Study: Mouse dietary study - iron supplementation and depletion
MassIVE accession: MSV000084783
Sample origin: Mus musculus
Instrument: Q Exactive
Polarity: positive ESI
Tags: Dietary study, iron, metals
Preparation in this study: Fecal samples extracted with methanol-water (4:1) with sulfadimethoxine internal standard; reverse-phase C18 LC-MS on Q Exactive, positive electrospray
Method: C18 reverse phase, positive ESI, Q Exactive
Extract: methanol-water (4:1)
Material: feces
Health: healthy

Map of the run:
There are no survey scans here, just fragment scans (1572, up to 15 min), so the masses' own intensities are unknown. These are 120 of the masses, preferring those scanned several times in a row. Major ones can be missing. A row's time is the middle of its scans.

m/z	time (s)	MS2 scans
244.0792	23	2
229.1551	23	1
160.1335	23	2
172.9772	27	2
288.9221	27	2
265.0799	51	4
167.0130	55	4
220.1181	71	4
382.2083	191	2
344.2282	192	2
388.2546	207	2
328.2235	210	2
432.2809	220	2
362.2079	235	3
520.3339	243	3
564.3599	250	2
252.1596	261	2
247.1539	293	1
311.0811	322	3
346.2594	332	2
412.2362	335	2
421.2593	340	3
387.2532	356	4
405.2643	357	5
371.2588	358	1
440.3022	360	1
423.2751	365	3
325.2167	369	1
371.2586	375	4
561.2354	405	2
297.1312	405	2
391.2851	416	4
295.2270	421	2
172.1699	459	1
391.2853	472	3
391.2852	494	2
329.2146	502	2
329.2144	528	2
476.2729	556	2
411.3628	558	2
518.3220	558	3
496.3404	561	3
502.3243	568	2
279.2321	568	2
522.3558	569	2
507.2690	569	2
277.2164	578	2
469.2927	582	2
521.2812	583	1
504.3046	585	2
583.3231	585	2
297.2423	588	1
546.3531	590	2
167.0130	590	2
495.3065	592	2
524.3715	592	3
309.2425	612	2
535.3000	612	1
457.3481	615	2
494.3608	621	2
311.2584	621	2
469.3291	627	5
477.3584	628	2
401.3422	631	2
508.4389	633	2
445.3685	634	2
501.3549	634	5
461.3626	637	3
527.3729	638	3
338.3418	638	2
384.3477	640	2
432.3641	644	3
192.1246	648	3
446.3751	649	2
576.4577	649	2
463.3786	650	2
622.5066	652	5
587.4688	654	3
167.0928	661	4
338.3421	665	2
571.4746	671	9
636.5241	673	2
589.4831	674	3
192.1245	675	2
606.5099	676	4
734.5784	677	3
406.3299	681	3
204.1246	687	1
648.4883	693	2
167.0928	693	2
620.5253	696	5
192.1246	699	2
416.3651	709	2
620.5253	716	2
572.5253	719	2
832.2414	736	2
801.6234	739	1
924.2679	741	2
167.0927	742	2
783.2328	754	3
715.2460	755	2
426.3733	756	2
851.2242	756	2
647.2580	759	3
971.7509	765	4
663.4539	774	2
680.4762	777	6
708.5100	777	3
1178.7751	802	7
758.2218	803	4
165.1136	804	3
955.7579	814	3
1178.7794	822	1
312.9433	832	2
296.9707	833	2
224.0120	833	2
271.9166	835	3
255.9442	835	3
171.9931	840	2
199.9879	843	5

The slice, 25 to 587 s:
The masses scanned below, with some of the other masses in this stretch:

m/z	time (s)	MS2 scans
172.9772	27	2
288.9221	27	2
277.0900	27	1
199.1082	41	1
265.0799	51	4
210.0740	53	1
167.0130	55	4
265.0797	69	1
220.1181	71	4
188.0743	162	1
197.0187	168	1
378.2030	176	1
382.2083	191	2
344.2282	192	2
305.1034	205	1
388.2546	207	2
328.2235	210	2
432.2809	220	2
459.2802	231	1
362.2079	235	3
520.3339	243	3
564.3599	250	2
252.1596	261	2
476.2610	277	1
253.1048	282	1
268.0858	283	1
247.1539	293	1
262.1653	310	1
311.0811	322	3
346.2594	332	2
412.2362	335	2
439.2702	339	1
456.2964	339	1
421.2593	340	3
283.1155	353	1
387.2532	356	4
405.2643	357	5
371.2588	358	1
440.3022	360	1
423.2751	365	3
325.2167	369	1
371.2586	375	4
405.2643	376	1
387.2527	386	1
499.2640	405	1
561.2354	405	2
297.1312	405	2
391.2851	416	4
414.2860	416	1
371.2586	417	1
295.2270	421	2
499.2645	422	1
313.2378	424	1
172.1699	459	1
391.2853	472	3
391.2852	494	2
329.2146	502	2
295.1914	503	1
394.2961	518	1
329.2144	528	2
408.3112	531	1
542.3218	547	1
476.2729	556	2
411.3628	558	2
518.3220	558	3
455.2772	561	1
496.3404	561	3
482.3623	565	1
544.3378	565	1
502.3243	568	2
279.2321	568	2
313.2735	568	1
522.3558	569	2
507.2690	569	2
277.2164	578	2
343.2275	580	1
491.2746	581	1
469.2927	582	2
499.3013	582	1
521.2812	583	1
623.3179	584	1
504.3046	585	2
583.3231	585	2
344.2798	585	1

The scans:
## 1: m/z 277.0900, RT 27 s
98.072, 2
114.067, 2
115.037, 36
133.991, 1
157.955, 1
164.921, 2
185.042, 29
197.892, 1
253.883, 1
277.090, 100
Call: C9H18NaO8+; most likely C9H18O8 as [M+Na]+. No structure assigned.
Structure candidates for C9H18O8 [M+Na]+, most likely first: 21% OCC(O)COC1OC(CO)C(O)C(O)C1O; 11% 2-(alpha-galactosyl)glycerol, OCC(CO)OC1OC(CO)C(O)C(O)C1O; 68% other
Assigned peaks: 277.090 C9H18NaO8+ precursor; 185.042 C6H10NaO5+ (loss of C3H8O3); 115.037 C3H8NaO3+

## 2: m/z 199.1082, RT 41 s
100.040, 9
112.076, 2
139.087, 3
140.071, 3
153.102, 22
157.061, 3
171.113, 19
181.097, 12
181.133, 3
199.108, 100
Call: Ion formula C9H15N2O3+; adduct and structure open. Class: Carboxylic acids and derivatives.
Assigned peaks: 199.108 C9H15N2O3+ precursor; 181.097 C9H13N2O2+ (loss of H2O); 171.113 C8H15N2O2+ (loss of CO); 157.061 C6H9N2O3+ (loss of C3H6); 153.102 C8H13N2O+ (loss of CH2O2); 140.071 C7H10NO2+ (loss of C2H5NO); 139.087 C7H11N2O+ (loss of C2H4O2); 112.076 C6H10NO+ (loss of C3H5NO2); 100.040 C4H6NO2+ (loss of C5H9NO)

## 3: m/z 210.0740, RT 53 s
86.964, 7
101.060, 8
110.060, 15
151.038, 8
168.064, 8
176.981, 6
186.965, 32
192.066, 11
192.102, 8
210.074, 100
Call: Precursor loses C2H2O to 168.064. Fragments with one fitting formula: 110.060 C6H8NO+, 101.060 C5H9O2+. Formula: undetermined. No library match.

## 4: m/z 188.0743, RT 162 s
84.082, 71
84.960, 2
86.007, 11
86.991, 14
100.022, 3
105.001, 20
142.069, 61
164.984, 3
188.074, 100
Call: C8H14NO2S+; most likely C8H13NO2S as [M+H]+. No structure assigned.
Structure candidates for C8H13NO2S [M+H]+, most likely first: 34% 2-butan-2-yl-4,5-dihydro-1,3-thiazole-4-carboxylic acid, CCC(C)C1=NC(C(=O)O)CS1; 11% CCCCC1=NC(C(=O)O)CS1 (in silico); 55% other
Assigned peaks: 188.074 C8H14NO2S+ precursor; 142.069 C7H12NS+ (loss of CH2O2); 105.001 C3H5O2S+ (loss of C5H9N); 86.991 C3H3OS+; 86.007 C3H4NS+; 84.082 C5H10N+

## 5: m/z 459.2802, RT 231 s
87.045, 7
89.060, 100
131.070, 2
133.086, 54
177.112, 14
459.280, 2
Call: Ion formula C20H43O11+; adduct and structure open.
Assigned peaks: 459.280 C20H43O11+ precursor; 177.112 C8H17O4+; 133.086 C6H13O3+; 89.060 C4H9O2+; 87.045 C4H7O2+

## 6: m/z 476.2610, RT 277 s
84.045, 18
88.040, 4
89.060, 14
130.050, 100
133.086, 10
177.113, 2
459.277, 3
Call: Fragments with one fitting formula: 130.050 C5H8NO3+, 89.060 C4H9O2+, 84.045 C4H6NO+. Commonly read as 84.045 (glutamate or glutamine fragment), though other structures fit. Formula: undetermined. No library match.

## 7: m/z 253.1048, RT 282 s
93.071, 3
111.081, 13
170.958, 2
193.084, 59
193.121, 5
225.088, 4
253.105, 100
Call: C11H18NaO5+; most likely C11H18O5 as [M+Na]+. No structure assigned.
Assigned peaks: 253.105 C11H18NaO5+ precursor; 193.084 C9H14NaO3+ (loss of C2H4O2); 111.081 C7H11O+; 93.071 C7H9+

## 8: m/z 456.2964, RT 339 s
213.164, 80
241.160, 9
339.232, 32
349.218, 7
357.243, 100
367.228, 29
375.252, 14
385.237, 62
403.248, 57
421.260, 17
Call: C24H42NO7+; most likely C24H38O7 as [M+NH4]+. No structure assigned.
Assigned peaks: 421.260 C24H37O6+ (loss of H2O + NH3); 367.228 C24H31O3+; 357.243 C23H33O3+; 339.232 C23H31O2+; 241.160 C17H21O+; 213.164 C16H21+

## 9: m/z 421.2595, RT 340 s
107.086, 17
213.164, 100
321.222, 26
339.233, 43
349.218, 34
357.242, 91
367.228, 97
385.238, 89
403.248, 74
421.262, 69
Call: Appears at about the same time as scan 8, and together they fit one molecule, C24H38O7, as [M+NH4]+ there and [M+H-H2O]+ here. So this ion is probably C24H37O6+.
Assigned peaks: 421.262 C24H37O6+ precursor; 403.248 C24H35O5+ (loss of H2O); 385.238 C24H33O4+ (loss of 2 H2O); 367.228 C24H31O3+ (loss of 3 H2O); 357.242 C23H33O3+ (loss of CH2O2 + H2O); 349.218 C24H29O2+; 339.233 C23H31O2+; 321.222 C23H29O+; 213.164 C16H21+; 107.086 C8H11+

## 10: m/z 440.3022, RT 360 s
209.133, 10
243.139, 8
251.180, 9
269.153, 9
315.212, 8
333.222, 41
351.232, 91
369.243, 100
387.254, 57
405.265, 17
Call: C24H42NO6+; most likely C24H38O6 as [M+NH4]+. No structure assigned.
Structure candidates for C24H38O6 [M+NH4]+, most likely first: 15% CC(CCC(=O)O)C1CCC2C3C(=O)C(O)C4CC(O)CCC4(C)C3CC(O)C12C; 11% CC(CCC(=O)O)C1CCC2C3C(O)CC4CC(O)CCC4(C)C3C(=O)C(O)C12C; 5% CC(CCC(=O)O)C1CCC2C3C(O)CC4CC(=O)C(O)CC4(C)C3CC(O)C12C; 69% other
Assigned peaks: 405.265 C24H37O5+ (loss of H2O + NH3); 387.254 C24H35O4+ (loss of 2 H2O + NH3); 369.243 C24H33O3+; 351.232 C24H31O2+; 209.133 C16H17+

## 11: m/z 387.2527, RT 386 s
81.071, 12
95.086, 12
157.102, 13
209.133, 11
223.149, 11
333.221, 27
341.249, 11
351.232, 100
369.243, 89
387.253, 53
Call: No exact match. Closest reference: Dehydrocholic acid, CC(CCC(=O)O)C1CCC2C3C(=O)CC4CC(=O)CCC4(C)C3CC(=O)C12C ([M+H-H2O]+ 385.2373), shifted by +2.0157 (+H2). (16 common, 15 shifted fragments) That gives C24H35O4+. The formula is firmer than the structure.
Assigned peaks: 387.253 C24H35O4+ precursor; 369.243 C24H33O3+ (loss of H2O); 351.232 C24H31O2+ (loss of 2 H2O); 341.249 C23H33O2+ (loss of CH2O2); 333.221 C24H29O+ (loss of 3 H2O); 223.149 C17H19+; 209.133 C16H17+; 157.102 C12H13+; 95.086 C7H11+

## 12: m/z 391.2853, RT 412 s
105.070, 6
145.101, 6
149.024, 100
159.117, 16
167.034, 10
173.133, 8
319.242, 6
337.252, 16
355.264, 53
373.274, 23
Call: Ion formula C24H39O4+; adduct and structure open.
Assigned peaks: 373.274 C24H37O3+ (loss of H2O); 355.264 C24H35O2+ (loss of 2 H2O); 319.242 C24H31+; 173.133 C13H17+; 167.034 C8H7O4+; 159.117 C12H15+; 149.024 C8H5O3+; 145.101 C11H13+; 105.070 C8H9+

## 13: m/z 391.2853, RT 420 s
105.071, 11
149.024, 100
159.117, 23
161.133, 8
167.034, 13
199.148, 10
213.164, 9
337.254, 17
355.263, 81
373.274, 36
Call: Ion formula C24H39O4+; adduct and structure open. Class: Steroids and steroid derivatives.
Assigned peaks: 373.274 C24H37O3+ (loss of H2O); 355.263 C24H35O2+ (loss of 2 H2O); 337.254 C24H33O+ (loss of 3 H2O); 213.164 C16H21+; 199.148 C15H19+; 167.034 C8H7O4+; 161.133 C12H17+; 159.117 C12H15+; 149.024 C8H5O3+; 105.071 C8H9+

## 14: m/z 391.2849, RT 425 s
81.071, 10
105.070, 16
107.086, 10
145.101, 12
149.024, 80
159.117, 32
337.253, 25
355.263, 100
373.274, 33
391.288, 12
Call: Ion formula C24H39O4+; adduct and structure open.
Assigned peaks: 391.288 C24H39O4+ precursor; 373.274 C24H37O3+ (loss of H2O); 355.263 C24H35O2+ (loss of 2 H2O); 337.253 C24H33O+ (loss of 3 H2O); 159.117 C12H15+; 149.024 C8H5O3+; 145.101 C11H13+; 107.086 C8H11+; 105.070 C8H9+; 81.071 C6H9+

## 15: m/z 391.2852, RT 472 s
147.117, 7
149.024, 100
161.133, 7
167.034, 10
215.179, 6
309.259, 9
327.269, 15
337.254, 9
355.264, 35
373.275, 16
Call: C24H39O4+; most likely C24H38O4 as [M+H]+. No structure assigned. Class: Steroids and steroid derivatives.
Assigned peaks: 373.275 C24H37O3+ (loss of H2O); 355.264 C24H35O2+ (loss of 2 H2O); 337.254 C24H33O+ (loss of 3 H2O); 327.269 C23H35O+ (loss of CH2O2 + H2O); 309.259 C23H33+; 167.034 C8H7O4+; 161.133 C12H17+; 149.024 C8H5O3+; 147.117 C11H15+

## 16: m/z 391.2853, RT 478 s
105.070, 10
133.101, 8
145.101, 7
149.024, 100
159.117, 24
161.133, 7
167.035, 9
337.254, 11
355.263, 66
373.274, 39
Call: Ion formula C24H39O4+; adduct and structure open.
Assigned peaks: 373.274 C24H37O3+ (loss of H2O); 355.263 C24H35O2+ (loss of 2 H2O); 337.254 C24H33O+ (loss of 3 H2O); 167.035 C8H7O4+; 161.133 C12H17+; 159.117 C12H15+; 149.024 C8H5O3+; 145.101 C11H13+; 133.101 C10H13+; 105.070 C8H9+

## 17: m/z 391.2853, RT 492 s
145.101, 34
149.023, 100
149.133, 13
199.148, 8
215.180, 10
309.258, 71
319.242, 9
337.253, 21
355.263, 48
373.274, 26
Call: [M+H]+ of 12-Ketolithocholic acid (C24H38O4); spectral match. C1CC2CC(O)CCC2(C)C2CC(=O)C3(C)C(C(C)CCC(=O)O)CCC3C12.
Assigned peaks: 373.274 C24H37O3+ (loss of H2O); 355.263 C24H35O2+ (loss of 2 H2O); 337.253 C24H33O+ (loss of 3 H2O); 319.242 C24H31+; 215.180 C16H23+; 199.148 C15H19+; 149.133 C11H17+; 149.023 C8H5O3+; 145.101 C11H13+

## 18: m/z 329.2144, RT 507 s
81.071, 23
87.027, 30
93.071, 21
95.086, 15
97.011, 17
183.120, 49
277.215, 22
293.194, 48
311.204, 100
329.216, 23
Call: Ion formula C18H33O3S+; adduct and structure open.
Assigned peaks: 329.216 C18H33O3S+ precursor; 311.204 C18H31O2S+ (loss of H2O); 293.194 C18H29OS+ (loss of 2 H2O); 183.120 C11H19S+; 97.011 C5H5S+; 95.086 C7H11+; 93.071 C7H9+; 87.027 C4H7S+; 81.071 C6H9+

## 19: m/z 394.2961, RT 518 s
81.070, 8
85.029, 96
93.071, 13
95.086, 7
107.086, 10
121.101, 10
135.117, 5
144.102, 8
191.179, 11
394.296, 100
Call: Ion formula C23H40NO4+; adduct and structure open.
Assigned peaks: 394.296 C23H40NO4+ precursor; 191.179 C14H23+; 144.102 C7H14NO2+; 135.117 C10H15+; 121.101 C9H13+; 107.086 C8H11+; 95.086 C7H11+; 93.071 C7H9+; 85.029 C4H5O2+; 81.070 C6H9+

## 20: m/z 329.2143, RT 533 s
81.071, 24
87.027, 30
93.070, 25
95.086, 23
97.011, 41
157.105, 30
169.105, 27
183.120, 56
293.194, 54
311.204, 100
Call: Ion formula C18H33O3S+; adduct and structure open.
Assigned peaks: 311.204 C18H31O2S+ (loss of H2O); 293.194 C18H29OS+ (loss of 2 H2O); 183.120 C11H19S+; 169.105 C10H17S+; 157.105 C9H17S+; 97.011 C5H5S+; 95.086 C7H11+; 93.070 C7H9+; 87.027 C4H7S+; 81.071 C6H9+

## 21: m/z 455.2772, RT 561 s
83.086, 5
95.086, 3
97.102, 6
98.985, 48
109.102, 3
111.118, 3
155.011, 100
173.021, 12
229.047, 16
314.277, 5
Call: C21H44O8P+; most likely C21H43O8P as [M+H]+. No structure assigned.
Assigned peaks: 229.047 C6H14O7P+; 173.021 C3H10O6P+; 155.011 C3H8O5P+; 98.985 H4O4P+; 97.102 C7H13+; 83.086 C6H11+

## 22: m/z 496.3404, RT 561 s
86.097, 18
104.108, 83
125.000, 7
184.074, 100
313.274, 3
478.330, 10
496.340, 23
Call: Level 3: LPC 16:0 | C24H50NO7P | [M+H]+.
Assigned peaks: 496.340 C24H51NO7P+ precursor; 478.330 C24H49NO6P+ (loss of H2O); 184.074 C5H15NO4P+; 125.000 C2H6O4P+; 104.108 C5H14NO+; 86.097 C5H12N+

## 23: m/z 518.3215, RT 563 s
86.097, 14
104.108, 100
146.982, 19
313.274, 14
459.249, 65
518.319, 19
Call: Comes out with scan 22, and together they fit one molecule, C24H50NO7P, as [M+H]+ there and [M+Na]+ here. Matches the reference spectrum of LPC 16:0: C24H50NO7P, ion [M+Na]+.
Assigned peaks: 518.319 C24H50NNaO7P+ precursor; 459.249 C21H41NaO7P+ (loss of C3H9N); 313.274 C19H37O3+; 146.982 C2H5NaO4P+; 104.108 C5H14NO+; 86.097 C5H12N+

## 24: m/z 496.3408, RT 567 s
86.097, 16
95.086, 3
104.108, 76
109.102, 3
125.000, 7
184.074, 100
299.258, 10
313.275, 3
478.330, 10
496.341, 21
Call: lysophosphatidylcholine; LPC 16:0; C24H50NO7P; [M+H]+.
Assigned peaks: 496.341 C24H51NO7P+ precursor; 478.330 C24H49NO6P+ (loss of H2O); 299.258 C18H35O3+; 184.074 C5H15NO4P+; 125.000 C2H6O4P+; 104.108 C5H14NO+; 86.097 C5H12N+

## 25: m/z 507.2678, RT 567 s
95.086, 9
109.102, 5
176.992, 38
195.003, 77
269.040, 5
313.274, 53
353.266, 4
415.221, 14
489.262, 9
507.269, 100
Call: Lipid LPG 16:0 (C22H45O9P, [M+Na]+); chains and positions are not fixed.
Assigned peaks: 507.269 C22H45NaO9P+ precursor; 489.262 C22H43NaO8P+ (loss of H2O); 353.266 C19H38NaO4+; 313.274 C19H37O3+; 195.003 C3H9NaO6P+; 176.992 C3H7NaO5P+; 109.102 C8H13+; 95.086 C7H11+

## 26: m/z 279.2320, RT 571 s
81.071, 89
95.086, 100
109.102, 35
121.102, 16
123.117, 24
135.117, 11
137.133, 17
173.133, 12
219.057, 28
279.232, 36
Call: Ion formula C18H31O2+; adduct and structure open.
Assigned peaks: 279.232 C18H31O2+ precursor; 137.133 C10H17+; 135.117 C10H15+; 123.117 C9H15+; 121.102 C9H13+; 109.102 C8H13+; 95.086 C7H11+; 81.071 C6H9+

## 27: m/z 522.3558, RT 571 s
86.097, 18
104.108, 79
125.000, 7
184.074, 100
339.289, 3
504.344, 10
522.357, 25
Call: Level 3: LPC 18:1 | C26H52NO7P | [M+H]+.
Assigned peaks: 522.357 C26H53NO7P+ precursor; 184.074 C5H15NO4P+; 125.000 C2H6O4P+; 104.108 C5H14NO+; 86.097 C5H12N+

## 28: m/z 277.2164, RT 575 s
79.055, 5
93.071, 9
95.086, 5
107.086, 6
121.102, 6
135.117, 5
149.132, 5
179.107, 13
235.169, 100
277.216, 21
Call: Ion formula C18H29O2+; adduct and structure open.
Assigned peaks: 277.216 C18H29O2+ precursor; 235.169 C15H23O2+ (loss of C3H6); 179.107 C11H15O2+ (loss of C7H14); 149.132 C11H17+; 135.117 C10H15+; 121.102 C9H13+; 107.086 C8H11+; 95.086 C7H11+; 93.071 C7H9+; 79.055 C6H7+

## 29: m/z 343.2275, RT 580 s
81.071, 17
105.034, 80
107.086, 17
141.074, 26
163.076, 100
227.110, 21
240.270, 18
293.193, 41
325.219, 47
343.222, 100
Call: Fragments with one fitting formula: 107.086 C8H11+, 81.071 C6H9+. Formula: undetermined. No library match.

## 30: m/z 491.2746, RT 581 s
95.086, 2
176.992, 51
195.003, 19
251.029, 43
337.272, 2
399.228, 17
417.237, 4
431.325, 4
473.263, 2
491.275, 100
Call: Tentatively the lipid LPG O-16:1 (C22H45O8P, [M+Na]+).
Assigned peaks: 491.275 C22H45NaO8P+ precursor; 399.228 C19H37NaO5P+ (loss of C3H8O3); 251.029 C6H13NaO7P+; 195.003 C3H9NaO6P+; 176.992 C3H7NaO5P+; 95.086 C7H11+

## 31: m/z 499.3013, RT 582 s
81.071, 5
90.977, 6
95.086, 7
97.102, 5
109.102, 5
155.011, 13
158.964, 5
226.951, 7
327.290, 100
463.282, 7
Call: Tentatively the lipid LPG 17:0 (C23H47O9P, [M+H]+).
Assigned peaks: 463.282 C23H44O7P+ (loss of 2 H2O); 327.290 C20H39O3+; 155.011 C3H8O5P+; 109.102 C8H13+; 97.102 C7H13+; 95.086 C7H11+; 81.071 C6H9+

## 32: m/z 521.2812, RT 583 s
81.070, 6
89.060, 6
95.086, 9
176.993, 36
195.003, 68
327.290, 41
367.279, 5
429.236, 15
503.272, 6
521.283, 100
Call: Comes out with scan 31, and the two masses fit one molecule, C23H47O9P, as [M+H]+ there and [M+Na]+ here. Going by this scan only: Fragments with one fitting formula: 95.086 C7H11+, 89.060 C4H9O2+, 81.070 C6H9+. Tentative formulas, best first: C24H46N2O6PS+ 0.10. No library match.

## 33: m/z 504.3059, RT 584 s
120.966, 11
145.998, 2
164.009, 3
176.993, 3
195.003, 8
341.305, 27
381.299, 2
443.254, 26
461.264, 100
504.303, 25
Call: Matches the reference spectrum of LPE 18:0: C23H48NO7P, ion [M+Na]+.
Assigned peaks: 504.303 C23H48NNaO7P+ precursor; 461.264 C21H43NaO7P+ (loss of C2H5N); 443.254 C21H41NaO6P+ (loss of C2H7NO); 381.299 C21H42NaO4+; 341.305 C21H41O3+; 195.003 C3H9NaO6P+; 176.993 C3H7NaO5P+; 164.009 C2H8NNaO4P+; 145.998 C2H6NNaO3P+

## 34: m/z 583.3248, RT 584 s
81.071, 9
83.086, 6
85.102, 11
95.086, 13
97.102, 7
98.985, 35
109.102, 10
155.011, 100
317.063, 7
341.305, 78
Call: Probably LPI 18:0, C27H53O12P, as [M+H-H2O]+.
Assigned peaks: 341.305 C21H41O3+; 155.011 C3H8O5P+; 109.102 C8H13+; 98.985 H4O4P+; 97.102 C7H13+; 95.086 C7H11+; 85.102 C6H13+; 83.086 C6H11+; 81.071 C6H9+

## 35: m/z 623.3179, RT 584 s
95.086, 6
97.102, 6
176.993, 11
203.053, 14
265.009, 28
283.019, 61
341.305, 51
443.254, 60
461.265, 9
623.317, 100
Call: Probably LPI 18:0, C27H53O12P, as [M+Na]+.
Assigned peaks: 623.317 C27H53NaO12P+ precursor; 461.265 C21H43NaO7P+; 443.254 C21H41NaO6P+; 341.305 C21H41O3+; 283.019 C6H13NaO9P+; 265.009 C6H11NaO8P+; 203.053 C6H12NaO6+; 176.993 C3H7NaO5P+; 97.102 C7H13+; 95.086 C7H11+

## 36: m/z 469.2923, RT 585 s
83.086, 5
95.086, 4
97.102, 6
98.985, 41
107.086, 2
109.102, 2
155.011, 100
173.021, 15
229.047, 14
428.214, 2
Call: Appears at about the same time as scan 30, and together they fit one molecule, C22H45O8P, as [M+Na]+ there and [M+H]+ here. Lipid LPG O-16:1 (C22H45O8P, [M+H]+); chains and positions are not fixed.
Assigned peaks: 229.047 C6H14O7P+; 173.021 C3H10O6P+; 155.011 C3H8O5P+; 98.985 H4O4P+; 97.102 C7H13+; 95.086 C7H11+; 83.086 C6H11+

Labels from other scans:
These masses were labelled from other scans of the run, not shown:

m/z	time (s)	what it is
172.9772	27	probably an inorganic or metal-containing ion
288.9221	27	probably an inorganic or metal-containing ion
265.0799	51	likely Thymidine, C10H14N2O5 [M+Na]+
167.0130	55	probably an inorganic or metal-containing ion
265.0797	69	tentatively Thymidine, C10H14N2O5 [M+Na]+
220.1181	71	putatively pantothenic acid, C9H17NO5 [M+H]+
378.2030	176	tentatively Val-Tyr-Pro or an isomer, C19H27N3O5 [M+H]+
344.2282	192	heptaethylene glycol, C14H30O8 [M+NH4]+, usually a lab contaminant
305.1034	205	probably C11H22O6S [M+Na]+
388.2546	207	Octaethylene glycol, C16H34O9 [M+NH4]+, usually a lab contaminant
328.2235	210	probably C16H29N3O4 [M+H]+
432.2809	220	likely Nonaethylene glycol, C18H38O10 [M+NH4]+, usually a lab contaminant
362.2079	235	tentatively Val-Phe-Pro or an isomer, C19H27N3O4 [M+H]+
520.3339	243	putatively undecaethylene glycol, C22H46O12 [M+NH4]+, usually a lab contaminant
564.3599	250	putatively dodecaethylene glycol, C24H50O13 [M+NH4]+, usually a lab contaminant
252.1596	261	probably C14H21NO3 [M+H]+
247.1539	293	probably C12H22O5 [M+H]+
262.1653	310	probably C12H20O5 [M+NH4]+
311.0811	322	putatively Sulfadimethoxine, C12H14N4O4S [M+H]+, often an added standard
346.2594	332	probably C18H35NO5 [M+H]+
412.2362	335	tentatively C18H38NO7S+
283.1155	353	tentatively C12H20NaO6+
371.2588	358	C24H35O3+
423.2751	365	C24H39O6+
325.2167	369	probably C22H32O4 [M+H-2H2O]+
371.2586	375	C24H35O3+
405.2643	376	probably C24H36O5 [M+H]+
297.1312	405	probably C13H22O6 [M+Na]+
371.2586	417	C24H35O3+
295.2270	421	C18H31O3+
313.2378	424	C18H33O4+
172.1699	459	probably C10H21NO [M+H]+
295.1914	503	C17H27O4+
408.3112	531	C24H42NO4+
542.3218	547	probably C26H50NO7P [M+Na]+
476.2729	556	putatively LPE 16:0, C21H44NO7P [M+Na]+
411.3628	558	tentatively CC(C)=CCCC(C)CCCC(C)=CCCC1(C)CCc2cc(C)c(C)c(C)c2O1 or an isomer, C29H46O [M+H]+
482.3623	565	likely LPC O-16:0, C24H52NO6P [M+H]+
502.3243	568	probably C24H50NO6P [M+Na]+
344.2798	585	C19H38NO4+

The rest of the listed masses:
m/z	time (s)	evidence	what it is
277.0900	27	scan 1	probably C9H18O8 [M+Na]+
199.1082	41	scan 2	C9H15N2O3+
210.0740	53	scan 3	not assigned
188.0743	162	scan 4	probably C8H13NO2S [M+H]+
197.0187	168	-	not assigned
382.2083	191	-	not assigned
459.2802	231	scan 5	C20H43O11+
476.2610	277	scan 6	not assigned
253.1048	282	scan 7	probably C11H18O5 [M+Na]+
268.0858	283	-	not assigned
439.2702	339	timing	probably [M+H]+ of the molecule that gives 456.2964 (C24H38O7)
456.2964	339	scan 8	probably C24H38O7 [M+NH4]+
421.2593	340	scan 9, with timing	probably [M+H-H2O]+ of the molecule that gives 456.2964 (C24H38O7)
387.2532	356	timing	probably [M+H-2H2O]+ of the molecule that gives 440.3022 (C24H38O6)
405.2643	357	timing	probably [M+H-H2O]+ of the molecule that gives 440.3022 (C24H38O6)
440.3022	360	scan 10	probably C24H38O6 [M+NH4]+
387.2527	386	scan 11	C24H35O4+
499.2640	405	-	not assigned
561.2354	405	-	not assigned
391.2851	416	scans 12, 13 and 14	C24H39O4+
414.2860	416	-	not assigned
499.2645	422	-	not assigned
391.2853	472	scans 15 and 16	probably C24H38O4 [M+H]+
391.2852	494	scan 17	putatively 12-Ketolithocholic acid, C24H38O4 [M+H]+
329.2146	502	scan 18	C18H33O3S+
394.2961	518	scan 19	C23H40NO4+
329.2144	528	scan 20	C18H33O3S+
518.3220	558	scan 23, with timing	probably [M+Na]+ of the molecule that gives 496.3404 (LPC 16:0)
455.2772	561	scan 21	probably C21H43O8P [M+H]+
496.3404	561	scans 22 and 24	LPC 16:0, C24H50NO7P [M+H]+
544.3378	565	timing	probably [M+Na]+ of the molecule that gives 522.3558 (LPC 18:1)
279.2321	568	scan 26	C18H31O2+
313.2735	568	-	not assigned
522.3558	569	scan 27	LPC 18:1, C26H52NO7P [M+H]+
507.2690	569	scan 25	LPG 16:0, C22H45O9P [M+Na]+
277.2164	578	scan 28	C18H29O2+
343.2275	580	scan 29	not assigned
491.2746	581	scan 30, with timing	probably [M+Na]+ of the molecule that gives 469.2927 (LPG O-16:1)
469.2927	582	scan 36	LPG O-16:1, C22H45O8P [M+H]+
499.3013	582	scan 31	tentatively LPG 17:0, C23H47O9P [M+H]+
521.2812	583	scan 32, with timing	probably [M+Na]+ of the molecule that gives 499.3013 (tentatively LPG 17:0)
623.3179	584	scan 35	likely LPI 18:0, C27H53O12P [M+Na]+
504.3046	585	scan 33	putatively LPE 18:0, C23H48NO7P [M+Na]+
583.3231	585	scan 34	likely LPI 18:0, C27H53O12P [M+H-H2O]+

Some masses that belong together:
- At 339 s, 3 masses probably come from one molecule, C24H38O7: 456.2964 [M+NH4]+, 439.2702 [M+H]+ and 421.2593 [M+H-H2O]+.
- At 360 s, 3 masses probably come from one molecule, C24H38O6: 440.3022 [M+NH4]+, 405.2643 [M+H-H2O]+ and 387.2532 [M+H-2H2O]+.
- At 561 s, 2 masses probably come from one molecule, LPC 16:0 (C24H50NO7P): 496.3404 [M+H]+ and 518.3220 [M+Na]+.
- At 569 s, 2 masses probably come from one molecule, LPC 18:1 (C26H52NO7P): 522.3558 [M+H]+ and 544.3378 [M+Na]+.
- At 582 s, 2 masses probably come from one molecule, LPG O-16:1 (C22H45O8P): 469.2927 [M+H]+ and 491.2746 [M+Na]+.
- At 582 s, 2 masses probably come from one molecule, tentatively LPG 17:0 (C23H47O9P): 499.3013 [M+H]+ and 521.2812 [M+Na]+.